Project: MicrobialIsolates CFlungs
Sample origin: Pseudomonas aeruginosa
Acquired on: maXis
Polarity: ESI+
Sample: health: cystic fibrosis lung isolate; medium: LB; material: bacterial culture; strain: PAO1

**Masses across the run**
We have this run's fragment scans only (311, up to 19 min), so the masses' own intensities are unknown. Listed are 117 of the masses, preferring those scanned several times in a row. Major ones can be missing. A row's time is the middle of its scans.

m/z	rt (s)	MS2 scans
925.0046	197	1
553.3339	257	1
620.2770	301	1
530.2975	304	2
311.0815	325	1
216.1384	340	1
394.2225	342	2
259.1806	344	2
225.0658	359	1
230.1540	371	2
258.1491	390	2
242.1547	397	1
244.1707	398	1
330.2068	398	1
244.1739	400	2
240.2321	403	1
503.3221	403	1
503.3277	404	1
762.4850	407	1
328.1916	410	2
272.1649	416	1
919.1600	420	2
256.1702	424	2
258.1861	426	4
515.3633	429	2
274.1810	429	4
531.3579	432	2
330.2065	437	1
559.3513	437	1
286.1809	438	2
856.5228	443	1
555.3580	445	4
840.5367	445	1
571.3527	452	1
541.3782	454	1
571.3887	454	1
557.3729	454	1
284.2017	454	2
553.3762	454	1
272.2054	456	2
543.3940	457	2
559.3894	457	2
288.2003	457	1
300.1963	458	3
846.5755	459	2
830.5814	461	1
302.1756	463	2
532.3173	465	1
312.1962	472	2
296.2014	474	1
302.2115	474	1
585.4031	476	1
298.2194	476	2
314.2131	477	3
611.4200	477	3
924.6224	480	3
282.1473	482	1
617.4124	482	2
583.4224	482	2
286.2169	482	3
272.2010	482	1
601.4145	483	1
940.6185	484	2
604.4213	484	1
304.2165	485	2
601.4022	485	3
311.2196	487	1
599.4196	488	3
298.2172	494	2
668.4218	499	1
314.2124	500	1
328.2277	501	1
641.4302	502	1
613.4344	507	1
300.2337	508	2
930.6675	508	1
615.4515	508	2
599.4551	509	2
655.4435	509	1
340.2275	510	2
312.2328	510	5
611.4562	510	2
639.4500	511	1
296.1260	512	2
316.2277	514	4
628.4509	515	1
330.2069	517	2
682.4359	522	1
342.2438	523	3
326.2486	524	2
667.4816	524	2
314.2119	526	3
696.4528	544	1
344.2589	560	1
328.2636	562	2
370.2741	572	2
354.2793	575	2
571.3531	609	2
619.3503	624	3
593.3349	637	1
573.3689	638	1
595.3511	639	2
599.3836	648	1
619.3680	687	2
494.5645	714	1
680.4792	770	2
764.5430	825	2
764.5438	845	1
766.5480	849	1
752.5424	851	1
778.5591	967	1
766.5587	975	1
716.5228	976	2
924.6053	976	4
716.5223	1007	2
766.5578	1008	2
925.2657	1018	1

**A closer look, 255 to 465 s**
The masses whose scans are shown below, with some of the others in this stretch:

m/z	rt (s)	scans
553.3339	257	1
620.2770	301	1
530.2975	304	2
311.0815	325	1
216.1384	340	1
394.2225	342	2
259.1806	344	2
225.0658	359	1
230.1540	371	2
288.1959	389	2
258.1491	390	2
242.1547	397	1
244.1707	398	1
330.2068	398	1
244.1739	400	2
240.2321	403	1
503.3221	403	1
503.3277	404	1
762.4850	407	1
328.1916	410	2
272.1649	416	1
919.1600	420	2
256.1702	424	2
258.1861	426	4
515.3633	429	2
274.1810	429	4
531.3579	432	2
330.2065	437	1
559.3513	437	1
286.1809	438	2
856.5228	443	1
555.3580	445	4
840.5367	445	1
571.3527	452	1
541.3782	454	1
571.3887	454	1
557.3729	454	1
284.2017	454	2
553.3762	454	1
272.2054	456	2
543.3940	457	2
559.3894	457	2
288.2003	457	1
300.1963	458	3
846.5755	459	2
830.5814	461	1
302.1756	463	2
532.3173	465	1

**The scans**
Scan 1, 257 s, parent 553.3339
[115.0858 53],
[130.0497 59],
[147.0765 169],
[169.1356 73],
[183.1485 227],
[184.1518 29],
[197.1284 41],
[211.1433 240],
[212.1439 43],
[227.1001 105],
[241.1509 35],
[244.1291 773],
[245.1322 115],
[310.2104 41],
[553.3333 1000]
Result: Tentatively CC(C)CC(N)C(=O)N1CCCC1C(=O)NC(C(=O)N1CCCC1C(=O)NC(CCC(N)=O)C(=O)O)C(C)C or a related isomer (C26H44N6O7, [M+H]+). (p = 0.54).
Annotated peaks:
  m/z 115.0858 C5H11N2O+
  m/z 130.0497 C5H8NO3+
  m/z 147.0765 C5H11N2O3+
  m/z 183.1485 C10H19N2O+
  m/z 197.1284 C10H17N2O2+
  m/z 211.1433 C11H19N2O2+
  m/z 241.1509 C7H21N4O5+
  m/z 244.1291 C10H18N3O4+
  m/z 553.3333 C26H45N6O7+ precursor

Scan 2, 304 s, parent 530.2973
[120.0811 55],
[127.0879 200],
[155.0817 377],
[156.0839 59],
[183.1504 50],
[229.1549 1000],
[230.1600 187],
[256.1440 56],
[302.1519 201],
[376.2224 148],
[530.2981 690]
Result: Likely formula C27H39N5O6 ([M+H]+, ion C27H40N5O6+). (p = 0.97).
Annotated peaks:
  m/z 120.0811 C8H10N+
  m/z 127.0879 C6H11N2O+
  m/z 155.0817 C7H11N2O2+
  m/z 183.1504 C10H19N2O+
  m/z 229.1549 C11H21N2O3+
  m/z 256.1440 C15H18N3O+
  m/z 302.1519 C16H20N3O3+
  m/z 530.2981 C27H40N5O6+ precursor
Candidates for C27H39N5O6 [M+H]+, with the chance of each:
  CCC(C)C(NC(=O)C1CCCN1C(=O)C(Cc1ccccc1)NC(=O)C1CCCN1C(=O)CN)C(=O)O: 0.49
  CC(C)CC(NC(=O)C1CCCN1C(=O)C(Cc1ccccc1)NC(=O)C1CCCN1C(=O)CN)C(=O)O: 0.21
  other: 0.30

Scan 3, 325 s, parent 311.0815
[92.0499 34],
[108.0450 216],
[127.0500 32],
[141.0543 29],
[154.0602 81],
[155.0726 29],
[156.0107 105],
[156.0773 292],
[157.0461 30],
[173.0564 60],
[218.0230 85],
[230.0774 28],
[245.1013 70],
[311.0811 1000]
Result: Likely Sulfadimethoxine, COc1cc(NS(=O)(=O)c2ccc(N)cc2)nc(OC)n1 (C12H14N4O4S, [M+H]+). (p = 0.78).
Annotated peaks:
  m/z 92.0499 C6H6N+
  m/z 108.0450 C6H6NO+
  m/z 127.0500 C5H7N2O2+ (loss of C7H8N2O2S)
  m/z 141.0543 C7H9O3+ (loss of C5H6N4OS)
  m/z 154.0602 C6H8N3O2+ (loss of C6H7NO2S)
  m/z 156.0107 C6H6NO2S+ (loss of C6H9N3O2)
  m/z 156.0773 C6H10N3O2+ (loss of C6H5NO2S)
  m/z 173.0564 C6H9N2O4+ (loss of C6H6N2S)
  m/z 218.0230 C6H8N3O4S+ (loss of C6H7N)
  m/z 245.1013 C12H13N4O2+ (loss of H2O2S)
  m/z 311.0811 C12H15N4O4S+ precursor
Candidates for C12H14N4O4S [M+H]+, with the chance of each:
  Sulfadimethoxine, COc1cc(NS(=O)(=O)c2ccc(N)cc2)nc(OC)n1: 0.78
  sulphamoprine, COc1cc(OC)nc(NS(=O)(=O)c2ccc(N)cc2)n1: 0.09
  Sulfadoxine, COc1ncnc(NS(=O)(=O)c2ccc(N)cc2)c1OC: 0.05
  other: 0.08

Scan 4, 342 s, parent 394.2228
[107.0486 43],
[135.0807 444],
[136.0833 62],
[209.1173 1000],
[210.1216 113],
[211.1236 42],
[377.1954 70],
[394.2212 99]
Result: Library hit: Bisphenol A bis(2,3-dihydroxypropyl) ether; C21H28O6; [M+NH4]+; CC(C)(c1ccc(OCC(O)CO)cc1)c1ccc(OCC(O)CO)cc1.
Annotated peaks:
  m/z 107.0486 C7H7O+
  m/z 135.0807 C9H11O+
  m/z 209.1173 C12H17O3+ (loss of C9H15NO3)
  m/z 377.1954 C21H29O6+ (loss of NH3)
  m/z 394.2212 C21H32NO6+ precursor

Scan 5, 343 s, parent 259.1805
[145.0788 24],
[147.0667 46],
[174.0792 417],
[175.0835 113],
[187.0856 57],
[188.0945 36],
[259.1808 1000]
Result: Likely formula C16H22N2O ([M+H]+, ion C16H23N2O+). (p = 0.98).
Annotated peaks:
  m/z 187.0856 C11H11N2O+ (loss of C5H12)
  m/z 259.1808 C16H23N2O+ precursor
Candidates for C16H22N2O [M+H]+, with the chance of each:
  3-amino-2-heptyl-1H-quinolin-4-one, CCCCCCCc1[nH]c2ccccc2c(=O)c1N: 0.12
  other: 0.88

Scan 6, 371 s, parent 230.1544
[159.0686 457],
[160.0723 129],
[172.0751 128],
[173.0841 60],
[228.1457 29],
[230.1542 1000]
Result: Likely formula C15H19NO ([M+H]+, ion C15H20NO+). (p = 0.99).
Annotated peaks:
  m/z 172.0751 C11H10NO+ (loss of C4H10)
  m/z 230.1542 C15H20NO+ precursor
Candidates for C15H19NO [M+H]+, with the chance of each:
  2-hexyl-1H-quinolin-4-one, CCCCCCc1cc(=O)c2ccccc2[nH]1 (in silico): 0.19
  2-(2,3-dimethylbutyl)quinoline-4-one, CC(C)C(C)Cc1cc(=O)c2ccccc2[nH]1: 0.07
  other: 0.74

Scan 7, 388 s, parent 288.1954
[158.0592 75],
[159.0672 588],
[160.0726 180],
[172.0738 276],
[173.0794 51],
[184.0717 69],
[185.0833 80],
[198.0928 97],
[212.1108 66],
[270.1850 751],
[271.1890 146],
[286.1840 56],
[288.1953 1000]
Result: Ion formula C18H26NO2+; adduct and structure open. (p = 1.00).
Annotated peaks:
  m/z 158.0592 C10H8NO+ (loss of C8H18O)
  m/z 172.0738 C11H10NO+ (loss of C7H16O)
  m/z 270.1850 C18H24NO+ (loss of H2O)
  m/z 288.1953 C18H26NO2+ precursor

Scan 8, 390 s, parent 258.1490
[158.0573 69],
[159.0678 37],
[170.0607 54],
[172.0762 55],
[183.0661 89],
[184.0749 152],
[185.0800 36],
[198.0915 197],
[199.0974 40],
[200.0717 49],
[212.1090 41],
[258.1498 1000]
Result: Ion C16H20NO2+; neutral C16H19NO2, RDBE 8; structure open.
Annotated peaks:
  m/z 170.0607 C11H8NO+ (loss of C5H12O)
  m/z 172.0762 C11H10NO+ (loss of C5H10O)
  m/z 184.0749 C12H10NO+ (loss of C4H10O)
  m/z 198.0915 C13H12NO+ (loss of C3H8O)
  m/z 200.0717 C12H10NO2+ (loss of C4H10)
  m/z 258.1498 C16H20NO2+ precursor

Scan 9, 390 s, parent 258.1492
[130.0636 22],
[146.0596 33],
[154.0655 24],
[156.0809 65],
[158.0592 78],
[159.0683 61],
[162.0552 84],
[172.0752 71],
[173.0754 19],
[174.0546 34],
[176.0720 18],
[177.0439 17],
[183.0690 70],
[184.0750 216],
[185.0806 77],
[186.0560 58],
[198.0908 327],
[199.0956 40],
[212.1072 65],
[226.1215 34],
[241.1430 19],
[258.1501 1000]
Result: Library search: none. Formula candidates: C16H20NO2+, score 0.90. Top candidate: [M+H]+ of C16H19NO2. Assuming C16H20NO2+: assigned product ions: 226.1215 C15H16NO+, 212.1072 C14H14NO+, 198.0908 C13H12NO+, 186.0560 C11H8NO2+, 184.0750 C12H10NO+, 176.0720 C10H10NO2+, 174.0546 C10H8NO2+, 172.0752 C11H10NO+, 162.0552 C9H8NO2+, 158.0592 C10H8NO+, 156.0809 C11H10N+, 154.0655 C11H8N+, 146.0596 C9H8NO+, 130.0636 C9H8N+. Neutral losses: CH4O to 226.1215, C2H6O to 212.1072.

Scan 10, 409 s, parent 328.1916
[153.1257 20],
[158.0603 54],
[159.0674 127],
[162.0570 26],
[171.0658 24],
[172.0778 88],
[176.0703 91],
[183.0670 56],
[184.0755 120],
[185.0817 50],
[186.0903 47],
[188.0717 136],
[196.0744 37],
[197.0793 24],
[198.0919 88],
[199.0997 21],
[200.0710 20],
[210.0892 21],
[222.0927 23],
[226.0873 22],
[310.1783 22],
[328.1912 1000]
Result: Level 4: C20H26NO3+.
Annotated peaks:
  m/z 153.1257 C10H17O+ (loss of C10H9NO2)
  m/z 158.0603 C10H8NO+ (loss of C10H18O2)
  m/z 176.0703 C10H10NO2+ (loss of C10H16O)
  m/z 184.0755 C12H10NO+ (loss of C8H16O2)
  m/z 186.0903 C12H12NO+ (loss of C8H14O2)
  m/z 188.0717 C11H10NO2+ (loss of C9H16O)
  m/z 196.0744 C13H10NO+ (loss of C7H16O2)
  m/z 198.0919 C13H12NO+ (loss of C7H14O2)
  m/z 200.0710 C12H10NO2+ (loss of C8H16O)
  m/z 210.0892 C14H12NO+ (loss of C6H14O2)
  m/z 226.0873 C14H12NO2+ (loss of C6H14O)
  m/z 310.1783 C20H24NO2+ (loss of H2O)
  m/z 328.1912 C20H26NO3+ precursor

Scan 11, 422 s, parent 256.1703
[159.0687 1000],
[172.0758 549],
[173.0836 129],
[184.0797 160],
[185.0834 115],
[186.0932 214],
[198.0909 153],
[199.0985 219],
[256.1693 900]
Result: Ion formula C17H22NO+; adduct and structure open. (p = 1.00).
Annotated peaks:
  m/z 172.0758 C11H10NO+ (loss of C6H12)
  m/z 198.0909 C13H12NO+ (loss of C4H10)
  m/z 256.1693 C17H22NO+ precursor

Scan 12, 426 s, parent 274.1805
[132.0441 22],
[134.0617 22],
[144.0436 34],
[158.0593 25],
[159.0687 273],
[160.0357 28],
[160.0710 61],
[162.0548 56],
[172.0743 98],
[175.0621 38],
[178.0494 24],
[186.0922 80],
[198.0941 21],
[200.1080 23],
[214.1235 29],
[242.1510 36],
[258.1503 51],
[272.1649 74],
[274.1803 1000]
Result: Likely formula C17H23NO2 ([M+H]+, ion C17H24NO2+). (p = 0.94).
Annotated peaks:
  m/z 132.0441 C8H6NO+ (loss of C9H18O)
  m/z 144.0436 C9H6NO+ (loss of C8H18O)
  m/z 158.0593 C10H8NO+ (loss of C7H16O)
  m/z 162.0548 C9H8NO2+ (loss of C8H16)
  m/z 172.0743 C11H10NO+ (loss of C6H14O)
  m/z 186.0922 C12H12NO+ (loss of C5H12O)
  m/z 200.1080 C13H14NO+ (loss of C4H10O)
  m/z 214.1235 C14H16NO+ (loss of C3H8O)
  m/z 258.1503 C16H20NO2+ (loss of CH4)
  m/z 274.1803 C17H24NO2+ precursor
Candidates for C17H23NO2 [M+H]+, with the chance of each:
  2-n-octyl-4-hydroxyquinoline N-oxide, CCCCCCCCc1cc(O)c2ccccc2[n+]1[O-]: 0.48
  2-heptyl-1-methoxy-4(1H)-quinolinone, CCCCCCCc1cc(=O)c2ccccc2n1OC: 0.05
  other: 0.47

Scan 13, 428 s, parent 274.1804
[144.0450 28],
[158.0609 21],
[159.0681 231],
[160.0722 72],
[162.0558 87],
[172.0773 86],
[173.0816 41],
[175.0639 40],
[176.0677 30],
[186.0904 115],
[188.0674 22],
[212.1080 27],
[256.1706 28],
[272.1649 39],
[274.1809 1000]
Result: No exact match. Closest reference: HHQ, CCCCCCCc1cc(=O)c2ccccc2[nH]1 ([M+H]+ 244.1696), shifted by +30.0106 (+CH2O). (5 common, 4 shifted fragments) Likely C17H23NO2, observed as [M+H]+. The scaffold is a hypothesis.
Annotated peaks:
  m/z 144.0450 C9H6NO+ (loss of C8H18O)
  m/z 158.0609 C10H8NO+ (loss of C7H16O)
  m/z 186.0904 C12H12NO+ (loss of C5H12O)
  m/z 274.1809 C17H24NO2+ precursor

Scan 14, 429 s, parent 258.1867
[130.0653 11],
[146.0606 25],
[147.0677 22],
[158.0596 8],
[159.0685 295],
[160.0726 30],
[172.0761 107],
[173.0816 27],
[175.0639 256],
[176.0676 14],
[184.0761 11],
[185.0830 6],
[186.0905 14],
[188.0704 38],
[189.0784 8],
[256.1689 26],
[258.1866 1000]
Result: Tentatively 2-n-octyl-4-hydroxyquinoline, CCCCCCCCc1cc(=O)c2ccccc2[nH]1 (C17H23NO, [M+H]+). (p = 0.63).
Annotated peaks:
  m/z 146.0606 C9H8NO+ (loss of C8H16)
  m/z 172.0761 C11H10NO+ (loss of C6H14)
  m/z 186.0905 C12H12NO+ (loss of C5H12)
  m/z 258.1866 C17H24NO+ precursor
Candidates for C17H23NO [M+H]+, with the chance of each:
  2-n-octyl-4-hydroxyquinoline, CCCCCCCCc1cc(=O)c2ccccc2[nH]1: 0.63
  2-(6-methylheptyl)-1H-quinolin-4-one, CC(C)CCCCCc1cc(=O)c2ccccc2[nH]1: 0.05
  2-(4-methylheptyl)-1H-quinolin-4-one, CCCC(C)CCCc1cc(=O)c2ccccc2[nH]1: 0.04
  other: 0.28

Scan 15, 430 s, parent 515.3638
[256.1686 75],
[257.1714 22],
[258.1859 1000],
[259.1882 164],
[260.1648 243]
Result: Comes out with scan 14, and the two masses fit one molecule, C17H23NO, as [M+H]+ there and [2M+H]+ here. That would make the ion C34H47N2O2+.
Annotated peaks:
  m/z 256.1686 C17H22NO+
  m/z 258.1859 C17H24NO+
  m/z 260.1648 C16H22NO2+

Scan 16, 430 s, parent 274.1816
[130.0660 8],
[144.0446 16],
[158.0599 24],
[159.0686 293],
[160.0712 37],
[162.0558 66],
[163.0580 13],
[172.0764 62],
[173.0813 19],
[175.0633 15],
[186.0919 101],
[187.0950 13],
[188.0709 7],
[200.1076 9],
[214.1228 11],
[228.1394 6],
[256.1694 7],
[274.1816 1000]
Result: Ion formula C17H24NO2+; adduct and structure open. (p = 1.00).
Annotated peaks:
  m/z 144.0446 C9H6NO+ (loss of C8H18O)
  m/z 158.0599 C10H8NO+ (loss of C7H16O)
  m/z 162.0558 C9H8NO2+ (loss of C8H16)
  m/z 172.0764 C11H10NO+ (loss of C6H14O)
  m/z 186.0919 C12H12NO+ (loss of C5H12O)
  m/z 274.1816 C17H24NO2+ precursor

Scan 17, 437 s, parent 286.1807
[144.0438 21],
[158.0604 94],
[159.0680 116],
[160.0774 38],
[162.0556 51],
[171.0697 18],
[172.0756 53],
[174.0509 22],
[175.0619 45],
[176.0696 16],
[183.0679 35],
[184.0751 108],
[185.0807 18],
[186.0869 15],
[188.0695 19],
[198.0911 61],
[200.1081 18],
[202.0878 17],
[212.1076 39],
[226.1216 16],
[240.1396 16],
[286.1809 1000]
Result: [M+H]+ of C18H23NO2; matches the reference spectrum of CCCCCC=CCc1c(C)c(O)c2ccccc2[n+]1[O-]. Stereochemistry is not determined.
Annotated peaks:
  m/z 144.0438 C9H6NO+ (loss of C9H18O)
  m/z 158.0604 C10H8NO+ (loss of C8H16O)
  m/z 162.0556 C9H8NO2+ (loss of C9H16)
  m/z 172.0756 C11H10NO+ (loss of C7H14O)
  m/z 176.0696 C10H10NO2+ (loss of C8H14)
  m/z 184.0751 C12H10NO+ (loss of C6H14O)
  m/z 188.0695 C11H10NO2+ (loss of C7H14)
  m/z 198.0911 C13H12NO+ (loss of C5H12O)
  m/z 200.1081 C13H14NO+ (loss of C5H10O)
  m/z 202.0878 C12H12NO2+ (loss of C6H12)
  m/z 212.1076 C14H14NO+ (loss of C4H10O)
  m/z 226.1216 C15H16NO+ (loss of C3H8O)
  m/z 240.1396 C16H18NO+ (loss of C2H6O)
  m/z 286.1809 C18H24NO2+ precursor

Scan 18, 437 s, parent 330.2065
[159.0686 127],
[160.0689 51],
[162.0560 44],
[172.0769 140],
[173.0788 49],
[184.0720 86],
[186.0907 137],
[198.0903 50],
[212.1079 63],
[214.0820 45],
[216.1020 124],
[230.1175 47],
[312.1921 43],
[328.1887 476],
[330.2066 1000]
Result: Likely formula C20H27NO3 ([M+H]+, ion C20H28NO3+).

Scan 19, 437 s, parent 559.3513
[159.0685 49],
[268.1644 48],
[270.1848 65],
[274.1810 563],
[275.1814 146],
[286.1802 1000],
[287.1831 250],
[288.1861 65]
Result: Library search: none. Formula candidates: C28H52N2O7P+, score 0.09.

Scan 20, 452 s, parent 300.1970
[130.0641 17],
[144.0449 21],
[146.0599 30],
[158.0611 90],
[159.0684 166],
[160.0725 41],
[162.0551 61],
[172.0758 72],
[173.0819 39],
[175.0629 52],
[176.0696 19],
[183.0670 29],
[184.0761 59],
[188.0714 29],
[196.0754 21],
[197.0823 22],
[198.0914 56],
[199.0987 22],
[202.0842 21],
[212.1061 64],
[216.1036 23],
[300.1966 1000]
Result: Level 3: C19H25NO2 | [M+H]+ | c12ccccc1[n+]([O-])c(CC=CCCCCCC)c(C)c2O or isomer.
Annotated peaks:
  m/z 130.0641 C9H8N+ (loss of C10H18O2)
  m/z 146.0599 C9H8NO+ (loss of C10H18O)
  m/z 158.0611 C10H8NO+ (loss of C9H18O)
  m/z 172.0758 C11H10NO+ (loss of C8H16O)
  m/z 176.0696 C10H10NO2+ (loss of C9H16)
  m/z 184.0761 C12H10NO+ (loss of C7H16O)
  m/z 188.0714 C11H10NO2+ (loss of C8H16)
  m/z 198.0914 C13H12NO+ (loss of C6H14O)
  m/z 202.0842 C12H12NO2+ (loss of C7H14)
  m/z 212.1061 C14H14NO+ (loss of C5H12O)
  m/z 216.1036 C13H14NO2+ (loss of C6H12)
  m/z 300.1966 C19H26NO2+ precursor

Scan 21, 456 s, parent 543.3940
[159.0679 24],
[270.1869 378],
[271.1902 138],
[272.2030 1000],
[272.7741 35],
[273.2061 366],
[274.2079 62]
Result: Best ion formula, uncertain: C36H51N2O2+. (p = 0.76).
Annotated peaks:
  m/z 270.1869 C18H24NO+
  m/z 272.2030 C18H26NO+

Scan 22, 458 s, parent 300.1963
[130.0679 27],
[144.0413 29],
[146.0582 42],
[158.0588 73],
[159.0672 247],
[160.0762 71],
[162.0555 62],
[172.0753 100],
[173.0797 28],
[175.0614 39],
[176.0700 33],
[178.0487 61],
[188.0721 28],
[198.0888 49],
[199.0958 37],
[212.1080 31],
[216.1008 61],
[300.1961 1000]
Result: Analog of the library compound (CCCCCC=CCc1c(C)c(O)c2ccccc2[n+]1[O-]); mass difference +14.0157, +CH2. 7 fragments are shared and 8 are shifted. Likely C19H25NO2, observed as [M+H]+. The formula is firmer than the structure.
Annotated peaks:
  m/z 146.0582 C9H8NO+ (loss of C10H18O)
  m/z 158.0588 C10H8NO+ (loss of C9H18O)
  m/z 160.0762 C10H10NO+ (loss of C9H16O)
  m/z 162.0555 C9H8NO2+ (loss of C10H18)
  m/z 172.0753 C11H10NO+ (loss of C8H16O)
  m/z 176.0700 C10H10NO2+ (loss of C9H16)
  m/z 188.0721 C11H10NO2+ (loss of C8H16)
  m/z 212.1080 C14H14NO+ (loss of C5H12O)
  m/z 216.1008 C13H14NO2+ (loss of C6H12)
  m/z 300.1961 C19H26NO2+ precursor

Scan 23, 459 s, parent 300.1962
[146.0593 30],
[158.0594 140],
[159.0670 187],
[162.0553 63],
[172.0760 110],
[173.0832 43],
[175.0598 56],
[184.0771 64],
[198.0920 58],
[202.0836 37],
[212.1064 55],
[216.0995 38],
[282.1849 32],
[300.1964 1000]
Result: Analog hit: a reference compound | CCCCCC=CCc1c(C)c(O)c2ccccc2[n+]1[O-] | [M+H]+ | delta +14.0157 | +CH2. 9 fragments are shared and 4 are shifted. Ion C19H26NO2+, neutral C19H25NO2. Treat the relationship as a lead only.
Annotated peaks:
  m/z 146.0593 C9H8NO+ (loss of C10H18O)
  m/z 158.0594 C10H8NO+ (loss of C9H18O)
  m/z 162.0553 C9H8NO2+ (loss of C10H18)
  m/z 172.0760 C11H10NO+ (loss of C8H16O)
  m/z 184.0771 C12H10NO+ (loss of C7H16O)
  m/z 198.0920 C13H12NO+ (loss of C6H14O)
  m/z 212.1064 C14H14NO+ (loss of C5H12O)
  m/z 216.0995 C13H14NO2+ (loss of C6H12)
  m/z 282.1849 C19H24NO+ (loss of H2O)
  m/z 300.1964 C19H26NO2+ precursor

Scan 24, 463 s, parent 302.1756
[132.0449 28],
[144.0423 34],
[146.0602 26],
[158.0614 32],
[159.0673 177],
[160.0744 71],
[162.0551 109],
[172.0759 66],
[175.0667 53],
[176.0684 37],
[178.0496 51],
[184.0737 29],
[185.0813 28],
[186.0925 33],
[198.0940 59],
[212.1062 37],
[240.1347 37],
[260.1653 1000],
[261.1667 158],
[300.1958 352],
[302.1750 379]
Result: Best ion formula, uncertain: C18H24NO3+. (p = 0.66).
Annotated peaks:
  m/z 160.0744 C10H10NO+ (loss of C8H14O2)
  m/z 162.0551 C9H8NO2+ (loss of C9H16O)
  m/z 172.0759 C11H10NO+ (loss of C7H14O2)
  m/z 178.0496 C9H8NO3+ (loss of C9H16)
  m/z 260.1653 C16H22NO2+ (loss of C2H2O)
  m/z 302.1750 C18H24NO3+ precursor
Candidates for C18H23NO3 [M+H]+, with the chance of each:
  CCCCCCCc1cc(=O)c2ccccc2n1OC(C)=O (in silico): 0.12
  7-(4-oxo-1H-quinolin-2-yl)heptyl acetate, CC(=O)OCCCCCCCc1cc(=O)c2ccccc2[nH]1: 0.05
  other: 0.83

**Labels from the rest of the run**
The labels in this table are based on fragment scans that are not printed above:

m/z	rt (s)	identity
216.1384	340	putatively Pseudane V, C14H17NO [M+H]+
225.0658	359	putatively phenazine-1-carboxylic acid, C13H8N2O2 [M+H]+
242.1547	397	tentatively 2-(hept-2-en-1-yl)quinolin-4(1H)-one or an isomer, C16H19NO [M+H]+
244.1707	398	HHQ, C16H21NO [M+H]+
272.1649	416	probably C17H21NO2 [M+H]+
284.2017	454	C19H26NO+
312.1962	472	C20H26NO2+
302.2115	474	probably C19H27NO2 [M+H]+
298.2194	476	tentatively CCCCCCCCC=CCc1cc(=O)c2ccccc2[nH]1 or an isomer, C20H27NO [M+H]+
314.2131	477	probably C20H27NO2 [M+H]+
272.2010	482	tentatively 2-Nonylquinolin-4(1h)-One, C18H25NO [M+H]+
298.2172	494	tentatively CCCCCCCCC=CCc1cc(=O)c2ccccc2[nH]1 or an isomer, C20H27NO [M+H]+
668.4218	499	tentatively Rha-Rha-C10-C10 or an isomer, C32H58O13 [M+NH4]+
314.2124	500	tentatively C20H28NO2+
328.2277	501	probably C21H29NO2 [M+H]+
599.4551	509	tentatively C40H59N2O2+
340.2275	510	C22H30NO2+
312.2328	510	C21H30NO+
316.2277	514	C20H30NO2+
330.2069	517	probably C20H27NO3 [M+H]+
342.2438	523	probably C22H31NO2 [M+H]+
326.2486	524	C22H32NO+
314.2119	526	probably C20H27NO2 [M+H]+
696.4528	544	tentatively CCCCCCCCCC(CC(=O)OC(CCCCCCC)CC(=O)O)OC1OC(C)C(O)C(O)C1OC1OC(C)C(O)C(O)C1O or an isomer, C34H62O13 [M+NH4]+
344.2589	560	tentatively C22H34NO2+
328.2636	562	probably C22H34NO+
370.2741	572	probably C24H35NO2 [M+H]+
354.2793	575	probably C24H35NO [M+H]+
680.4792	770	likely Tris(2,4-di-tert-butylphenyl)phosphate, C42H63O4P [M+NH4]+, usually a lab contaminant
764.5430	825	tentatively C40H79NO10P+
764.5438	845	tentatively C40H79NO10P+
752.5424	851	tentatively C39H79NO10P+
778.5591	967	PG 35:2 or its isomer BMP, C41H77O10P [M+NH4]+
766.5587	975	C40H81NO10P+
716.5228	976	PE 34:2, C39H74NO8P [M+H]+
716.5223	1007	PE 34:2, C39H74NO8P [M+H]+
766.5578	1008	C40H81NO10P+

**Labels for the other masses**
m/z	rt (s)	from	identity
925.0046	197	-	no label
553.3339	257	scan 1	tentatively CC(C)CC(N)C(=O)N1CCCC1C(=O)NC(C(=O)N1CCCC1C(=O)NC(CCC(N)=O)C(=O)O)C(C)C or an isomer, C26H44N6O7 [M+H]+
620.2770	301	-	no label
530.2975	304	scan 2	probably C27H39N5O6 [M+H]+
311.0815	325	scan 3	likely Sulfadimethoxine, C12H14N4O4S [M+H]+, often an added standard
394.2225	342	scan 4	putatively Bisphenol A bis(2,3-dihydroxypropyl) ether, C21H28O6 [M+NH4]+, usually a lab contaminant
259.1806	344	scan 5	probably C16H22N2O [M+H]+
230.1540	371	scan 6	probably C15H19NO [M+H]+
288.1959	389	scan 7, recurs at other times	C18H26NO2+ (perhaps background, or a peak's tail)
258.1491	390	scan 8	C16H20NO2+
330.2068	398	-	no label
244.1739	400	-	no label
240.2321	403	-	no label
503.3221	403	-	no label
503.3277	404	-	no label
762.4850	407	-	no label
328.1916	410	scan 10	C20H26NO3+
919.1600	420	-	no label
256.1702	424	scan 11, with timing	probably [M+H-H2O]+ of the molecule that gives 274.1810 (C17H23NO2)
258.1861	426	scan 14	tentatively 2-n-octyl-4-hydroxyquinoline, C17H23NO [M+H]+
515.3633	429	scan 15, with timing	probably [2M+H]+ of the molecule that gives 258.1861 (tentatively 2-n-octyl-4-hydroxyquinoline)
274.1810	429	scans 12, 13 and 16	probably C17H23NO2 [M+H]+
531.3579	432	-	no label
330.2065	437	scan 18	probably C20H27NO3 [M+H]+
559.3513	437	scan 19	no label
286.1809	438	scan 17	putatively CCCCCC=CCc1c(C)c(O)c2ccccc2[n+]1[O-], C18H23NO2 [M+H]+
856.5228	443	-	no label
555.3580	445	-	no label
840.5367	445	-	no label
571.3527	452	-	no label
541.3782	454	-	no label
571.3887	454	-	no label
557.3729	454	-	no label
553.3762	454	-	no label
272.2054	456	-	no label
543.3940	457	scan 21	tentatively C36H51N2O2+
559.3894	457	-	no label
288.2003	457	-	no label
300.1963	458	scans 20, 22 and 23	tentatively CCCCCCC=CCc1c(C)c(O)c2ccccc2[n+]1[O-] or an isomer, C19H25NO2 [M+H]+
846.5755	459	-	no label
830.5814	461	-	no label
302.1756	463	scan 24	tentatively C18H24NO3+
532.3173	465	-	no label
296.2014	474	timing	probably [M+H-H2O]+ of the molecule that gives 314.2131 (C20H27NO2)
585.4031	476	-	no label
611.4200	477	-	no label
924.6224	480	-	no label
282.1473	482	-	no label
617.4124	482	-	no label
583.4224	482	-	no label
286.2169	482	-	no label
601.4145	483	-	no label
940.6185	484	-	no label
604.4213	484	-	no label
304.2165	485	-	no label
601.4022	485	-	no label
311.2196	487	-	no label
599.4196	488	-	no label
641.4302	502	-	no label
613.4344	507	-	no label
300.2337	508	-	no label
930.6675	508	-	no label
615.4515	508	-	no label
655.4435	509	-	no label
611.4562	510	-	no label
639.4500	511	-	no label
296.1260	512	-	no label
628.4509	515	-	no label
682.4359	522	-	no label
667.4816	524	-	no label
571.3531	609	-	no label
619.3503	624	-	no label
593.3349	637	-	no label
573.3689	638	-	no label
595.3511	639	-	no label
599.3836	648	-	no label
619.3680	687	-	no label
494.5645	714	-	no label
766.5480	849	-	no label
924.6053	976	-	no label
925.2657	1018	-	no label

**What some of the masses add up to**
- At 426 s, 2 masses probably come from one molecule, tentatively 2-n-octyl-4-hydroxyquinoline (C17H23NO): 258.1861 [M+H]+ and 515.3633 [2M+H]+.
- At 429 s, 2 masses probably come from one molecule, C17H23NO2: 274.1810 [M+H]+ and 256.1702 [M+H-H2O]+.
- At 477 s, 2 masses probably come from one molecule, C20H27NO2: 314.2131 [M+H]+ and 296.2014 [M+H-H2O]+.